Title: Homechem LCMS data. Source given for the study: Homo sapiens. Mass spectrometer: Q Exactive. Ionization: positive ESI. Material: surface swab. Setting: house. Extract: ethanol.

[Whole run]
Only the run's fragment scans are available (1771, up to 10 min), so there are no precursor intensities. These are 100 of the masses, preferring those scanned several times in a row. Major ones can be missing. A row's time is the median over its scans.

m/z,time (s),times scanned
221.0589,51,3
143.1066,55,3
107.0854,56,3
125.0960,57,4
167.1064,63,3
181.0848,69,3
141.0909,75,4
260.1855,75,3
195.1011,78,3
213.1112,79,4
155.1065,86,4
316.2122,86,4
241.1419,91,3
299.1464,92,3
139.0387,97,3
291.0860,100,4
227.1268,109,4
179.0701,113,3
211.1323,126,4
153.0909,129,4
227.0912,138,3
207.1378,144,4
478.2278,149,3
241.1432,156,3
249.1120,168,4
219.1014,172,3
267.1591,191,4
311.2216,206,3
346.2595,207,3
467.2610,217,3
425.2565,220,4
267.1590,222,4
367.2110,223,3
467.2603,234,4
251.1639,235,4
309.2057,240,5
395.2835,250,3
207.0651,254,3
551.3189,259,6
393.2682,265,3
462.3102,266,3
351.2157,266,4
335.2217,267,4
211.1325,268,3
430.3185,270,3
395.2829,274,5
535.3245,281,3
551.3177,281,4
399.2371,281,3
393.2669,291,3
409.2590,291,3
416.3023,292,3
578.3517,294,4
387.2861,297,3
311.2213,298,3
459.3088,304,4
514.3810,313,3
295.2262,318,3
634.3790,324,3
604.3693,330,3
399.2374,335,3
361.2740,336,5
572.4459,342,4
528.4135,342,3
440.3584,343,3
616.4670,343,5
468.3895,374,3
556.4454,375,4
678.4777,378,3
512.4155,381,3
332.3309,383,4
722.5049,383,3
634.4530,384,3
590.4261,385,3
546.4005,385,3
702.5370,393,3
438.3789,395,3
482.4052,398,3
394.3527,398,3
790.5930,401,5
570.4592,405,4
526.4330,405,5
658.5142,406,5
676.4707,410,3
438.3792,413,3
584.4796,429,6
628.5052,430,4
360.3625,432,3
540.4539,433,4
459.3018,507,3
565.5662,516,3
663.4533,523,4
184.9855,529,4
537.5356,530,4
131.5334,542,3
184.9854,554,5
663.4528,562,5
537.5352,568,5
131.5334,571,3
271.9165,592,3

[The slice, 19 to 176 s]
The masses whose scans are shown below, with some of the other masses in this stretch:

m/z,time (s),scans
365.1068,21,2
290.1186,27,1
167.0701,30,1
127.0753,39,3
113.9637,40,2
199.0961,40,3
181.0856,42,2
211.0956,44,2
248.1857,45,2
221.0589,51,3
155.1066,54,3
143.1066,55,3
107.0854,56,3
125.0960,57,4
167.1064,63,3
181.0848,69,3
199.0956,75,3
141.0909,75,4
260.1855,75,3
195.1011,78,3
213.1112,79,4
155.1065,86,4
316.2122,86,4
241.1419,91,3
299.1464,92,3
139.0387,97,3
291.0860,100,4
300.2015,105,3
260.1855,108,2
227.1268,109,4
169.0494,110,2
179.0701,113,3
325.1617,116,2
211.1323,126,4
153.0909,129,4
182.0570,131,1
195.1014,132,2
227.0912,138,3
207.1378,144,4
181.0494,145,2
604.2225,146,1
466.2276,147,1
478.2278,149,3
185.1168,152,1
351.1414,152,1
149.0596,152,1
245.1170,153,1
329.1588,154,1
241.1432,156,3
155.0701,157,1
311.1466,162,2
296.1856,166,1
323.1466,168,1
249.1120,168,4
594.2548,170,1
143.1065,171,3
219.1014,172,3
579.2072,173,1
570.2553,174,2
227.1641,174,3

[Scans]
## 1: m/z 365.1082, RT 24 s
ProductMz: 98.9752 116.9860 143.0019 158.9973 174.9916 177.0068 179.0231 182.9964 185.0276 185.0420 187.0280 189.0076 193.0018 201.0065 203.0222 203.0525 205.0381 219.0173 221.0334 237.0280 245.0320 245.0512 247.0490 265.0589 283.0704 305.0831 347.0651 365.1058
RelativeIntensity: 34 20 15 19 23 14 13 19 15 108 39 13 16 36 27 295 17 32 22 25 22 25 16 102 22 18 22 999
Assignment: Candidate ion formulas, none certain: C11H23N2NaO8P+, score 0.11.

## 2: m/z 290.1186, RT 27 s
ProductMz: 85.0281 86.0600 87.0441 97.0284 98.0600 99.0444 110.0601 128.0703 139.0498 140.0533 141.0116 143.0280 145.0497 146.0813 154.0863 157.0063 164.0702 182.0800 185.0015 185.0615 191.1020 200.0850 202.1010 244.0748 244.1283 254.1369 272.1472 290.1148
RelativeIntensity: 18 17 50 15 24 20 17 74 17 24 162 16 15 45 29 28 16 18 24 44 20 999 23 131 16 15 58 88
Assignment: Fragments with one fitting formula: 128.0703 C6H10NO2+, 87.0441 C4H7O2+.

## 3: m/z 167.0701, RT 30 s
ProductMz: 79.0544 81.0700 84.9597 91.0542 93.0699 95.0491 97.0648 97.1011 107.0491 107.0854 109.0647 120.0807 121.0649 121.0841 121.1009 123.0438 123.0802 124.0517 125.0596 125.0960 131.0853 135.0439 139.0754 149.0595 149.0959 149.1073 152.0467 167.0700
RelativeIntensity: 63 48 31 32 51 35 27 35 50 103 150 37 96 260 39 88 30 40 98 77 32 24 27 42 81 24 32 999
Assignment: Precursor loses C2H2O to 125.0596, CH2O2 to 121.0649, C2H4O2 to 107.0491, C2H2O3 to 93.0699. Fragments with one fitting formula: 139.0754 C8H11O2+, 125.0596 C7H9O2+, 123.0438 C7H7O2+, 121.0649 C8H9O+, 109.0647 C7H9O+, 107.0854 C8H11+, 107.0491 C7H7O+, 97.0648 C6H9O+, 95.0491 C6H7O+, 93.0699 C7H9+, 91.0542 C7H7+, 81.0700 C6H9+, 79.0544 C6H7+.

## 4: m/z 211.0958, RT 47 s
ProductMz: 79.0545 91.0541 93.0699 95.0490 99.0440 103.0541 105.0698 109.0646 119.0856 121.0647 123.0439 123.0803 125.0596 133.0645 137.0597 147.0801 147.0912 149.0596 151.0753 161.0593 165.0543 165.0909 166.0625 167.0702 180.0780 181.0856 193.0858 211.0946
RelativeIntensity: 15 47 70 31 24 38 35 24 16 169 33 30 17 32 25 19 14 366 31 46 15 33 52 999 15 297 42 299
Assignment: Ion formula probably C11H15O4+. This scan alone may not settle the call. Estimated probability 0.82.
Peak assignments: 211.0946 = C11H15O4+ precursor; 193.0858 = C11H13O3+ (loss of H2O); 181.0856 = C10H13O3+ (loss of CH2O); 167.0702 = C9H11O3+ (loss of C2H4O); 161.0593 = C10H9O2+; 149.0596 = C9H9O2+ (loss of C2H6O2); 121.0647 = C8H9O+ (loss of C3H6O3); 93.0699 = C7H9+; 91.0541 = C7H7+

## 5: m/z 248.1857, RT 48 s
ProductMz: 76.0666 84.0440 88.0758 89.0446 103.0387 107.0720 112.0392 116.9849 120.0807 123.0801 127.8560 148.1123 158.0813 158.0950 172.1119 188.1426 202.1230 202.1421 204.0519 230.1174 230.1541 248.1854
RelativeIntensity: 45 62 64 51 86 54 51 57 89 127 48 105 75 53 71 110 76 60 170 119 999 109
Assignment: Ion formula probably C12H26NO4+. This scan alone may not settle the call.

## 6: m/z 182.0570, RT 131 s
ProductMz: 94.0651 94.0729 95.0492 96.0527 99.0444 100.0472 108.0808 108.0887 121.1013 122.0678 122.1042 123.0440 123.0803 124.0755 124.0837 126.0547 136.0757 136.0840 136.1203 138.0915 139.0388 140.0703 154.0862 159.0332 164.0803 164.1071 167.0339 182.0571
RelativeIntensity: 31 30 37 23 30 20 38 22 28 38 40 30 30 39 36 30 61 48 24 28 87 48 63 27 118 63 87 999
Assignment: Fragments with one fitting formula: 139.0388 C7H7O3+, 126.0547 C6H8NO2+, 123.0440 C7H7O2+, 99.0444 C5H7O2+, 94.0651 C6H8N+.

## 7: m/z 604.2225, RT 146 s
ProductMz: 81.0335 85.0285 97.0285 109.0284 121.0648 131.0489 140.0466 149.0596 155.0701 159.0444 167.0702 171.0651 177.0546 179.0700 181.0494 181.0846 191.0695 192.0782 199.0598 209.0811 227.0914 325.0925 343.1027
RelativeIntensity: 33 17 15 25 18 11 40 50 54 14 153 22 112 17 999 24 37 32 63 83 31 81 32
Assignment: C26H38NO15+; most likely C26H34O15 as [M+NH4]+. No structure assigned. Estimated probability 0.98.
Structure candidates for C26H34O15 [M+NH4]+, most likely first: COc1cc(C(=O)OCC2OC(OC(CO)C(O)c3cc(OC)c(O)c(OC)c3)C(O)C(O)C2O)cc(OC)c1O (0.45); COc1cc(C(=O)OCC2OC(Oc3c(OC)cc(C(O)C(O)CO)cc3OC)C(O)C(O)C2O)cc(OC)c1O (in silico) (0.10); not listed (0.45)
Peak assignments: 325.0925 = C15H17O8+; 209.0811 = C11H13O4+; 199.0598 = C9H11O5+; 181.0494 = C9H9O4+; 177.0546 = C10H9O3+; 167.0702 = C9H11O3+; 155.0701 = C8H11O3+; 149.0596 = C9H9O2+

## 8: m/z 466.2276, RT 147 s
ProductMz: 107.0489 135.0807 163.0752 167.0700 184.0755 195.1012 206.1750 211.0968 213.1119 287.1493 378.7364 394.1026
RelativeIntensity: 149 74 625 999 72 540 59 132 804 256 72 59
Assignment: C20H36NO11+; most likely C20H32O11 as [M+NH4]+. No structure assigned. Estimated probability 0.98.
Structure candidates for C20H32O11 [M+NH4]+, most likely first: COc1cc(CCCO)cc(OC)c1OC(CO)COC1OC(CO)C(O)C(O)C1O (in silico) (0.14); COc1cc(OC(CO)COC2OC(CO)C(O)C(O)C2O)c(OC)cc1CCCO (0.06); not listed (0.80)
Peak assignments: 287.1493 = C14H23O6+; 213.1119 = C11H17O4+; 211.0968 = C11H15O4+; 206.1750 = C10H24NO3+; 195.1012 = C11H15O3+; 184.0755 = C12H10NO+; 167.0700 = C9H11O3+; 163.0752 = C10H11O2+; 107.0489 = C7H7O+

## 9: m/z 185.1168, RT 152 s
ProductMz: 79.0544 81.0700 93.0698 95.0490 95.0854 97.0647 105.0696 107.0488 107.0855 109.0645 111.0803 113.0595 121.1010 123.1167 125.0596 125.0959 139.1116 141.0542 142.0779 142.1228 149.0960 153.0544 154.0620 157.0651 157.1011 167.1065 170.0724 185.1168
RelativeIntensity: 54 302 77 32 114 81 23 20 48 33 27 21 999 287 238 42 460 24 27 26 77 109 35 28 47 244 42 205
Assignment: The ion is C10H17O3+. Estimated probability 1.00.
Peak assignments: 185.1168 = C10H17O3+ precursor; 167.1065 = C10H15O2+ (loss of H2O); 149.0960 = C10H13O+ (loss of 2 H2O); 139.1116 = C9H15O+ (loss of CH2O2); 125.0596 = C7H9O2+ (loss of C3H8O); 123.1167 = C9H15+ (loss of CH2O3); 107.0855 = C8H11+ (loss of C2H6O3); 97.0647 = C6H9O+ (loss of C4H8O2); 95.0854 = C7H11+ (loss of C3H6O3); 93.0698 = C7H9+ (loss of C3H8O3); 81.0700 = C6H9+; 79.0544 = C6H7+

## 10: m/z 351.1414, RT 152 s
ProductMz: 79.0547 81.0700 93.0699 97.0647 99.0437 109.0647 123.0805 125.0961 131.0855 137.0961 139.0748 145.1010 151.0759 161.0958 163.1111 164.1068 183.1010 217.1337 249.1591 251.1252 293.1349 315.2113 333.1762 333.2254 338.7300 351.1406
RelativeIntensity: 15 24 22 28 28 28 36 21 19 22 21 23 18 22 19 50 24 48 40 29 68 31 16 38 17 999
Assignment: Ion formula probably C16H24NaO7+. This scan alone may not settle the call. Estimated probability 0.79.
Peak assignments: 351.1406 = C16H24NaO7+ precursor; 293.1349 = C14H22NaO5+ (loss of C2H2O2); 251.1252 = C12H20NaO4+; 183.1010 = C10H15O3+; 163.1111 = C11H15O+; 161.0958 = C11H13O+; 151.0759 = C9H11O2+; 145.1010 = C11H13+; 139.0748 = C8H11O2+; 137.0961 = C9H13O+; 131.0855 = C10H11+; 109.0647 = C7H9O+; 99.0437 = C5H7O2+; 97.0647 = C6H9O+; 93.0699 = C7H9+; 81.0700 = C6H9+; 79.0547 = C6H7+

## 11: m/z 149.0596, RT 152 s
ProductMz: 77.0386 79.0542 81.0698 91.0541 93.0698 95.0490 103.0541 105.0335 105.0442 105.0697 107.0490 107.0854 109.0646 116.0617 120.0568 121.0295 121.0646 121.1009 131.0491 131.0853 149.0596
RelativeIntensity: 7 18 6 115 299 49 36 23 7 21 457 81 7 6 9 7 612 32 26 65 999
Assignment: The ion is C9H9O2+. Estimated probability 1.00.
Peak assignments: 149.0596 = C9H9O2+ precursor; 131.0491 = C9H7O+ (loss of H2O); 121.0646 = C8H9O+ (loss of CO); 107.0490 = C7H7O+ (loss of C2H2O); 103.0541 = C8H7+ (loss of CH2O2); 95.0490 = C6H7O+ (loss of C3H2O); 93.0698 = C7H9+ (loss of C2O2); 91.0541 = C7H7+ (loss of C2H2O2)

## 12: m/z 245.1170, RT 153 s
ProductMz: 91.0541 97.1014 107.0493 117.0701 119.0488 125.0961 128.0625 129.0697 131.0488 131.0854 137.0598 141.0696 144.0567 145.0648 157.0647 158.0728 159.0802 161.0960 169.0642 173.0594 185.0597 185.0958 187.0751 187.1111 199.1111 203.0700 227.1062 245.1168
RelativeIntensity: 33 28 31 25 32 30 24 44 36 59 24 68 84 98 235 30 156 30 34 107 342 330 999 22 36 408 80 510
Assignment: The ion is C15H17O3+. Estimated probability 1.00.
Peak assignments: 245.1168 = C15H17O3+ precursor; 227.1062 = C15H15O2+ (loss of H2O); 203.0700 = C12H11O3+ (loss of C3H6); 187.0751 = C12H11O2+ (loss of C3H6O); 185.0958 = C13H13O+ (loss of C2H4O2); 185.0597 = C12H9O2+ (loss of C3H8O); 173.0594 = C11H9O2+ (loss of C4H8O); 159.0802 = C11H11O+ (loss of C4H6O2); 157.0647 = C11H9O+ (loss of C4H8O2); 145.0648 = C10H9O+; 141.0696 = C11H9+; 131.0854 = C10H11+; 129.0697 = C10H9+

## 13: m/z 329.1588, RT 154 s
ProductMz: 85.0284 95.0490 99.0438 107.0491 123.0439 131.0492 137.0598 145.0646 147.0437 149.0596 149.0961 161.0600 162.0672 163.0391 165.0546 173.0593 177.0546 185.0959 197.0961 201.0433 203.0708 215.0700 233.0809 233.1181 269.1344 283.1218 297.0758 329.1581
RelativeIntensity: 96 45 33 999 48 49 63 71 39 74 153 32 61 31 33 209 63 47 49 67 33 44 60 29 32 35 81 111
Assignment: [M+H]+ of C16H24O7; a weak lead is Rhododendrin, CC(CCc1ccc(O)cc1)OC1OC(CO)C(O)C(O)C1O or something close to it. Estimated probability 0.51.
Structure candidates for C16H24O7 [M+H]+, most likely first: Rhododendrin, CC(CCc1ccc(O)cc1)OC1OC(CO)C(O)C(O)C1O (0.37); CC(O)CCc1ccc(OC2OC(CO)C(O)C(O)C2O)cc1 (0.10); CC(CCc1ccc(O)cc1)OC1C(O)OC(CO)C(O)C1O (0.03); not listed (0.50)
Peak assignments: 329.1581 = C16H25O7+ precursor; 233.0809 = C13H13O4+; 215.0700 = C13H11O3+; 197.0961 = C14H13O+; 185.0959 = C13H13O+; 177.0546 = C10H9O3+; 173.0593 = C11H9O2+; 149.0961 = C10H13O+; 149.0596 = C9H9O2+; 145.0646 = C10H9O+; 137.0598 = C8H9O2+; 131.0492 = C9H7O+; 123.0439 = C7H7O2+; 107.0491 = C7H7O+; 95.0490 = C6H7O+; 85.0284 = C4H5O2+

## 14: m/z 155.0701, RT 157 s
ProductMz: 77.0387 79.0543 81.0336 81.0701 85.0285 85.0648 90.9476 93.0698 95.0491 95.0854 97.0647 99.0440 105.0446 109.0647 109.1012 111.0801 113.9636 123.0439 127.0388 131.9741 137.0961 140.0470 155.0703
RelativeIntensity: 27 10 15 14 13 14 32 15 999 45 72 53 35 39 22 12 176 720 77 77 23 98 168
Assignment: The ion is C8H11O3+. Estimated probability 1.00.
Peak assignments: 155.0703 = C8H11O3+ precursor; 127.0388 = C6H7O3+ (loss of C2H4); 123.0439 = C7H7O2+ (loss of CH4O); 99.0440 = C5H7O2+ (loss of C3H4O); 97.0647 = C6H9O+ (loss of C2H2O2); 95.0491 = C6H7O+ (loss of C2H4O2)

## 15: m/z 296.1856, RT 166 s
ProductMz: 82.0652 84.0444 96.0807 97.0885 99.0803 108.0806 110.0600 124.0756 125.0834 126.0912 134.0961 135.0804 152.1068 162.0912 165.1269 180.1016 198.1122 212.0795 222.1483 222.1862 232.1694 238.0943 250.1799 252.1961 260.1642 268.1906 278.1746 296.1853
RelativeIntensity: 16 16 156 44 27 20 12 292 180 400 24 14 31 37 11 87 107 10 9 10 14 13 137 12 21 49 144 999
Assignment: The ion is C16H26NO4+. Estimated probability 0.99.
Peak assignments: 296.1853 = C16H26NO4+ precursor; 278.1746 = C16H24NO3+ (loss of H2O); 268.1906 = C15H26NO3+ (loss of CO); 260.1642 = C16H22NO2+ (loss of 2 H2O); 250.1799 = C15H24NO2+ (loss of CH2O2); 198.1122 = C10H16NO3+ (loss of C6H10O); 180.1016 = C10H14NO2+; 162.0912 = C10H12NO+; 152.1068 = C9H14NO+; 134.0961 = C9H12N+; 126.0912 = C7H12NO+; 124.0756 = C7H10NO+; 108.0806 = C7H10N+; 99.0803 = C6H11O+; 96.0807 = C6H10N+; 84.0444 = C4H6NO+

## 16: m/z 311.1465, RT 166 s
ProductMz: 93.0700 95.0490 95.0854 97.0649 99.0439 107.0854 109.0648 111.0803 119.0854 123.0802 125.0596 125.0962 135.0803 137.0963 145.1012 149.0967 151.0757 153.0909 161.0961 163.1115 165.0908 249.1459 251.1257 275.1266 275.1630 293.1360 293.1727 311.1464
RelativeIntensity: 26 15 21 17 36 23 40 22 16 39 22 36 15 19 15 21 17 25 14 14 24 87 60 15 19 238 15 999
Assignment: C14H24NaO6+; most likely C14H24O6 as [M+Na]+. No structure assigned. Estimated probability 0.96.
Structure candidates for C14H24O6 [M+Na]+, most likely first: 3,10-dihydroxy-4,9-dimethyldodec-6-enedioic acid, CC(CC=CCC(C)C(O)CC(=O)O)C(O)CC(=O)O (0.27); not listed (0.73)
Peak assignments: 311.1464 = C14H24NaO6+ precursor; 293.1360 = C14H22NaO5+ (loss of H2O); 251.1257 = C12H20NaO4+ (loss of C2H4O2); 249.1459 = C13H22NaO3+ (loss of CH2O3); 165.0908 = C10H13O2+; 163.1115 = C11H15O+; 161.0961 = C11H13O+; 153.0909 = C9H13O2+; 151.0757 = C9H11O2+; 149.0967 = C10H13O+; 145.1012 = C11H13+; 137.0963 = C9H13O+; 125.0596 = C7H9O2+; 119.0854 = C9H11+; 111.0803 = C7H11O+; 109.0648 = C7H9O+; 107.0854 = C8H11+; 99.0439 = C5H7O2+; 97.0649 = C6H9O+; 95.0854 = C7H11+; 95.0490 = C6H7O+; 93.0700 = C7H9+

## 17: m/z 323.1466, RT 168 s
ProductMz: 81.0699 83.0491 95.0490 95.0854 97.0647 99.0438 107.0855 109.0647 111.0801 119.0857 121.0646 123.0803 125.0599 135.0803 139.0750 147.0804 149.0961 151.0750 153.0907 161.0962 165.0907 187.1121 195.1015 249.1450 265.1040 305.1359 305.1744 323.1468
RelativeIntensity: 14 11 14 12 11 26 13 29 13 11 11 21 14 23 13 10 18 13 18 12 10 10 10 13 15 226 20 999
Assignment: C15H24NaO6+; most likely C15H24O6 as [M+Na]+. No structure assigned. Estimated probability 0.98.
Peak assignments: 323.1468 = C15H24NaO6+ precursor; 305.1359 = C15H22NaO5+ (loss of H2O); 265.1040 = C12H18NaO5+ (loss of C3H6O); 249.1450 = C13H22NaO3+ (loss of C2H2O3); 195.1015 = C11H15O3+; 187.1121 = C13H15O+; 165.0907 = C10H13O2+; 161.0962 = C11H13O+; 153.0907 = C9H13O2+; 151.0750 = C9H11O2+; 149.0961 = C10H13O+; 147.0804 = C10H11O+; 139.0750 = C8H11O2+; 125.0599 = C7H9O2+; 121.0646 = C8H9O+; 119.0857 = C9H11+; 111.0801 = C7H11O+; 109.0647 = C7H9O+; 107.0855 = C8H11+; 99.0438 = C5H7O2+; 97.0647 = C6H9O+; 95.0854 = C7H11+; 95.0490 = C6H7O+; 83.0491 = C5H7O+; 81.0699 = C6H9+

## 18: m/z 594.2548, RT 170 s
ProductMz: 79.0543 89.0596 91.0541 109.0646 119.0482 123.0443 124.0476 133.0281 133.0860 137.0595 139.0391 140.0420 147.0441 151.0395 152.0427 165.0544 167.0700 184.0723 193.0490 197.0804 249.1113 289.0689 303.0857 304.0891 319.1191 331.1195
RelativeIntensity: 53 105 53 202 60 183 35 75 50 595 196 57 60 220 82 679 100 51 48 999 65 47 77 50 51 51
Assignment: C29H40NO12+; most likely C29H36O12 as [M+NH4]+. No structure assigned. Estimated probability 0.94.
Peak assignments: 303.0857 = C16H15O6+; 249.1113 = C14H17O4+; 197.0804 = C10H13O4+; 193.0490 = C10H9O4+; 167.0700 = C9H11O3+; 165.0544 = C9H9O3+; 151.0395 = C8H7O3+; 147.0441 = C9H7O2+; 139.0391 = C7H7O3+; 137.0595 = C8H9O2+; 133.0860 = C6H13O3+; 133.0281 = C8H5O2+; 123.0443 = C7H7O2+; 119.0482 = C8H7O+; 109.0646 = C7H9O+; 91.0541 = C7H7+; 89.0596 = C4H9O2+; 79.0543 = C6H7+

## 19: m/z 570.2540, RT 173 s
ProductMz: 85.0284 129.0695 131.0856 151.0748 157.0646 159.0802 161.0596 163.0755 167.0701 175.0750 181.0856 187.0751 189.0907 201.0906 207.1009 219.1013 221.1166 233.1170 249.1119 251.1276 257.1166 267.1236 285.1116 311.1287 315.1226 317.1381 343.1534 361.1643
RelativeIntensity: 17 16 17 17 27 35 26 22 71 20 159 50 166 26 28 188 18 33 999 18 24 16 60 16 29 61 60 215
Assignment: C27H40NO12+; most likely C27H36O12 as [M+NH4]+. No structure assigned. Estimated probability 0.97.
Peak assignments: 361.1643 = C20H25O6+; 343.1534 = C20H23O5+; 317.1381 = C18H21O5+; 285.1116 = C17H17O4+; 249.1119 = C14H17O4+; 219.1013 = C13H15O3+; 189.0907 = C12H13O2+; 187.0751 = C12H11O2+; 181.0856 = C10H13O3+; 167.0701 = C9H11O3+

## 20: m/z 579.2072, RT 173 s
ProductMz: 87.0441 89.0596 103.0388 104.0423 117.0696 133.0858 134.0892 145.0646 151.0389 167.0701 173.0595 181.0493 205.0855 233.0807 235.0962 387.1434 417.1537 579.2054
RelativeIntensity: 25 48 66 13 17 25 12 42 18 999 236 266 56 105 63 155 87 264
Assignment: The ion is C28H35O13+. Estimated probability 1.00.
Peak assignments: 579.2054 = C28H35O13+ precursor; 417.1537 = C22H25O8+; 387.1434 = C21H23O7+; 235.0962 = C13H15O4+; 233.0807 = C13H13O4+; 205.0855 = C12H13O3+; 181.0493 = C9H9O4+; 173.0595 = C11H9O2+; 167.0701 = C9H11O3+; 145.0646 = C10H9O+; 103.0388 = C4H7O3+; 89.0596 = C4H9O2+

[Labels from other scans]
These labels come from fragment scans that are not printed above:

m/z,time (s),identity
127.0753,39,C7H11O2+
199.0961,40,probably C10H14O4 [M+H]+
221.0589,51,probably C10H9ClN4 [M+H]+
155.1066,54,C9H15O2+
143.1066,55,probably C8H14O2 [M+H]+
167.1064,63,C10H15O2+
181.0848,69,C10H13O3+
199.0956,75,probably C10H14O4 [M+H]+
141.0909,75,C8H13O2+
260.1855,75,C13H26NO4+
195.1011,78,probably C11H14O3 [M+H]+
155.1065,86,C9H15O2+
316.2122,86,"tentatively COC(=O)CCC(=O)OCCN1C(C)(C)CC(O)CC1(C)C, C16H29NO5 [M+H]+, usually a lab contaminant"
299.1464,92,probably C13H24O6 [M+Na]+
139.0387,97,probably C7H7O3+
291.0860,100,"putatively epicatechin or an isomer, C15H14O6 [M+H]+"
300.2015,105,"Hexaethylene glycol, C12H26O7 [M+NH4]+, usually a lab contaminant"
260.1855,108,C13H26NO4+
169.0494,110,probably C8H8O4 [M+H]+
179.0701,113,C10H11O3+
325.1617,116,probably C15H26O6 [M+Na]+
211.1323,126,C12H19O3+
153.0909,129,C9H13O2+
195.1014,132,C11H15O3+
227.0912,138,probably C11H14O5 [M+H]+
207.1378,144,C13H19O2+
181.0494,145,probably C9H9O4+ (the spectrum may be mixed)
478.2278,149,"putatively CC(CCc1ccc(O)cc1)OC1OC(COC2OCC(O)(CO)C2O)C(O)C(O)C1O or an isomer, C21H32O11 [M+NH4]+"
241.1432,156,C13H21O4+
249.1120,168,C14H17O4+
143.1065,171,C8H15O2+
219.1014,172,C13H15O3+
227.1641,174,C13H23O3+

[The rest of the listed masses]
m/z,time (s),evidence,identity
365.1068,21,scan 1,unlabelled
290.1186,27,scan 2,unlabelled
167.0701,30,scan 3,unlabelled
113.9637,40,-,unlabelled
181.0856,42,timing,probably [M+H-H2O]+ of the molecule that gives 199.0961 (C10H14O4)
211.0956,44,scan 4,tentatively C11H15O4+
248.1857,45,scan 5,tentatively C12H26NO4+
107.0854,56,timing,probably [M+H-2H2O]+ of the molecule that gives 143.1066 (C8H14O2)
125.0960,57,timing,probably [M+H-H2O]+ of the molecule that gives 143.1066 (C8H14O2)
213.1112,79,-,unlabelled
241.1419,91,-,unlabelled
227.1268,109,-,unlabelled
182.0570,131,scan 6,unlabelled
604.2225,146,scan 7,probably C26H34O15 [M+NH4]+
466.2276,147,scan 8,probably C20H32O11 [M+NH4]+
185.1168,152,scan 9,C10H17O3+
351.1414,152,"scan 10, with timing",probably [M+Na]+ of the molecule that gives 329.1588 (tentatively Rhododendrin or an isomer)
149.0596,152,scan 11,C9H9O2+
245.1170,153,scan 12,C15H17O3+
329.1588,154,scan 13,"tentatively Rhododendrin or an isomer, C16H24O7 [M+H]+"
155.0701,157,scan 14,C8H11O3+
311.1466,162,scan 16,probably C14H24O6 [M+Na]+
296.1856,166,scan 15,C16H26NO4+
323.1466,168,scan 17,probably C15H24O6 [M+Na]+
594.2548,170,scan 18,probably C29H36O12 [M+NH4]+
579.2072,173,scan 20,C28H35O13+
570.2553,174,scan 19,probably C27H36O12 [M+NH4]+

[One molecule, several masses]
- At 40 s, 2 masses probably come from one molecule, C10H14O4: 199.0961 [M+H]+ and 181.0856 [M+H-H2O]+.
- At 55 s, 3 masses probably come from one molecule, C8H14O2: 143.1066 [M+H]+, 125.0960 [M+H-H2O]+ and 107.0854 [M+H-2H2O]+.
- At 154 s, 2 masses probably come from one molecule, tentatively Rhododendrin or an isomer (C16H24O7): 329.1588 [M+H]+ and 351.1414 [M+Na]+.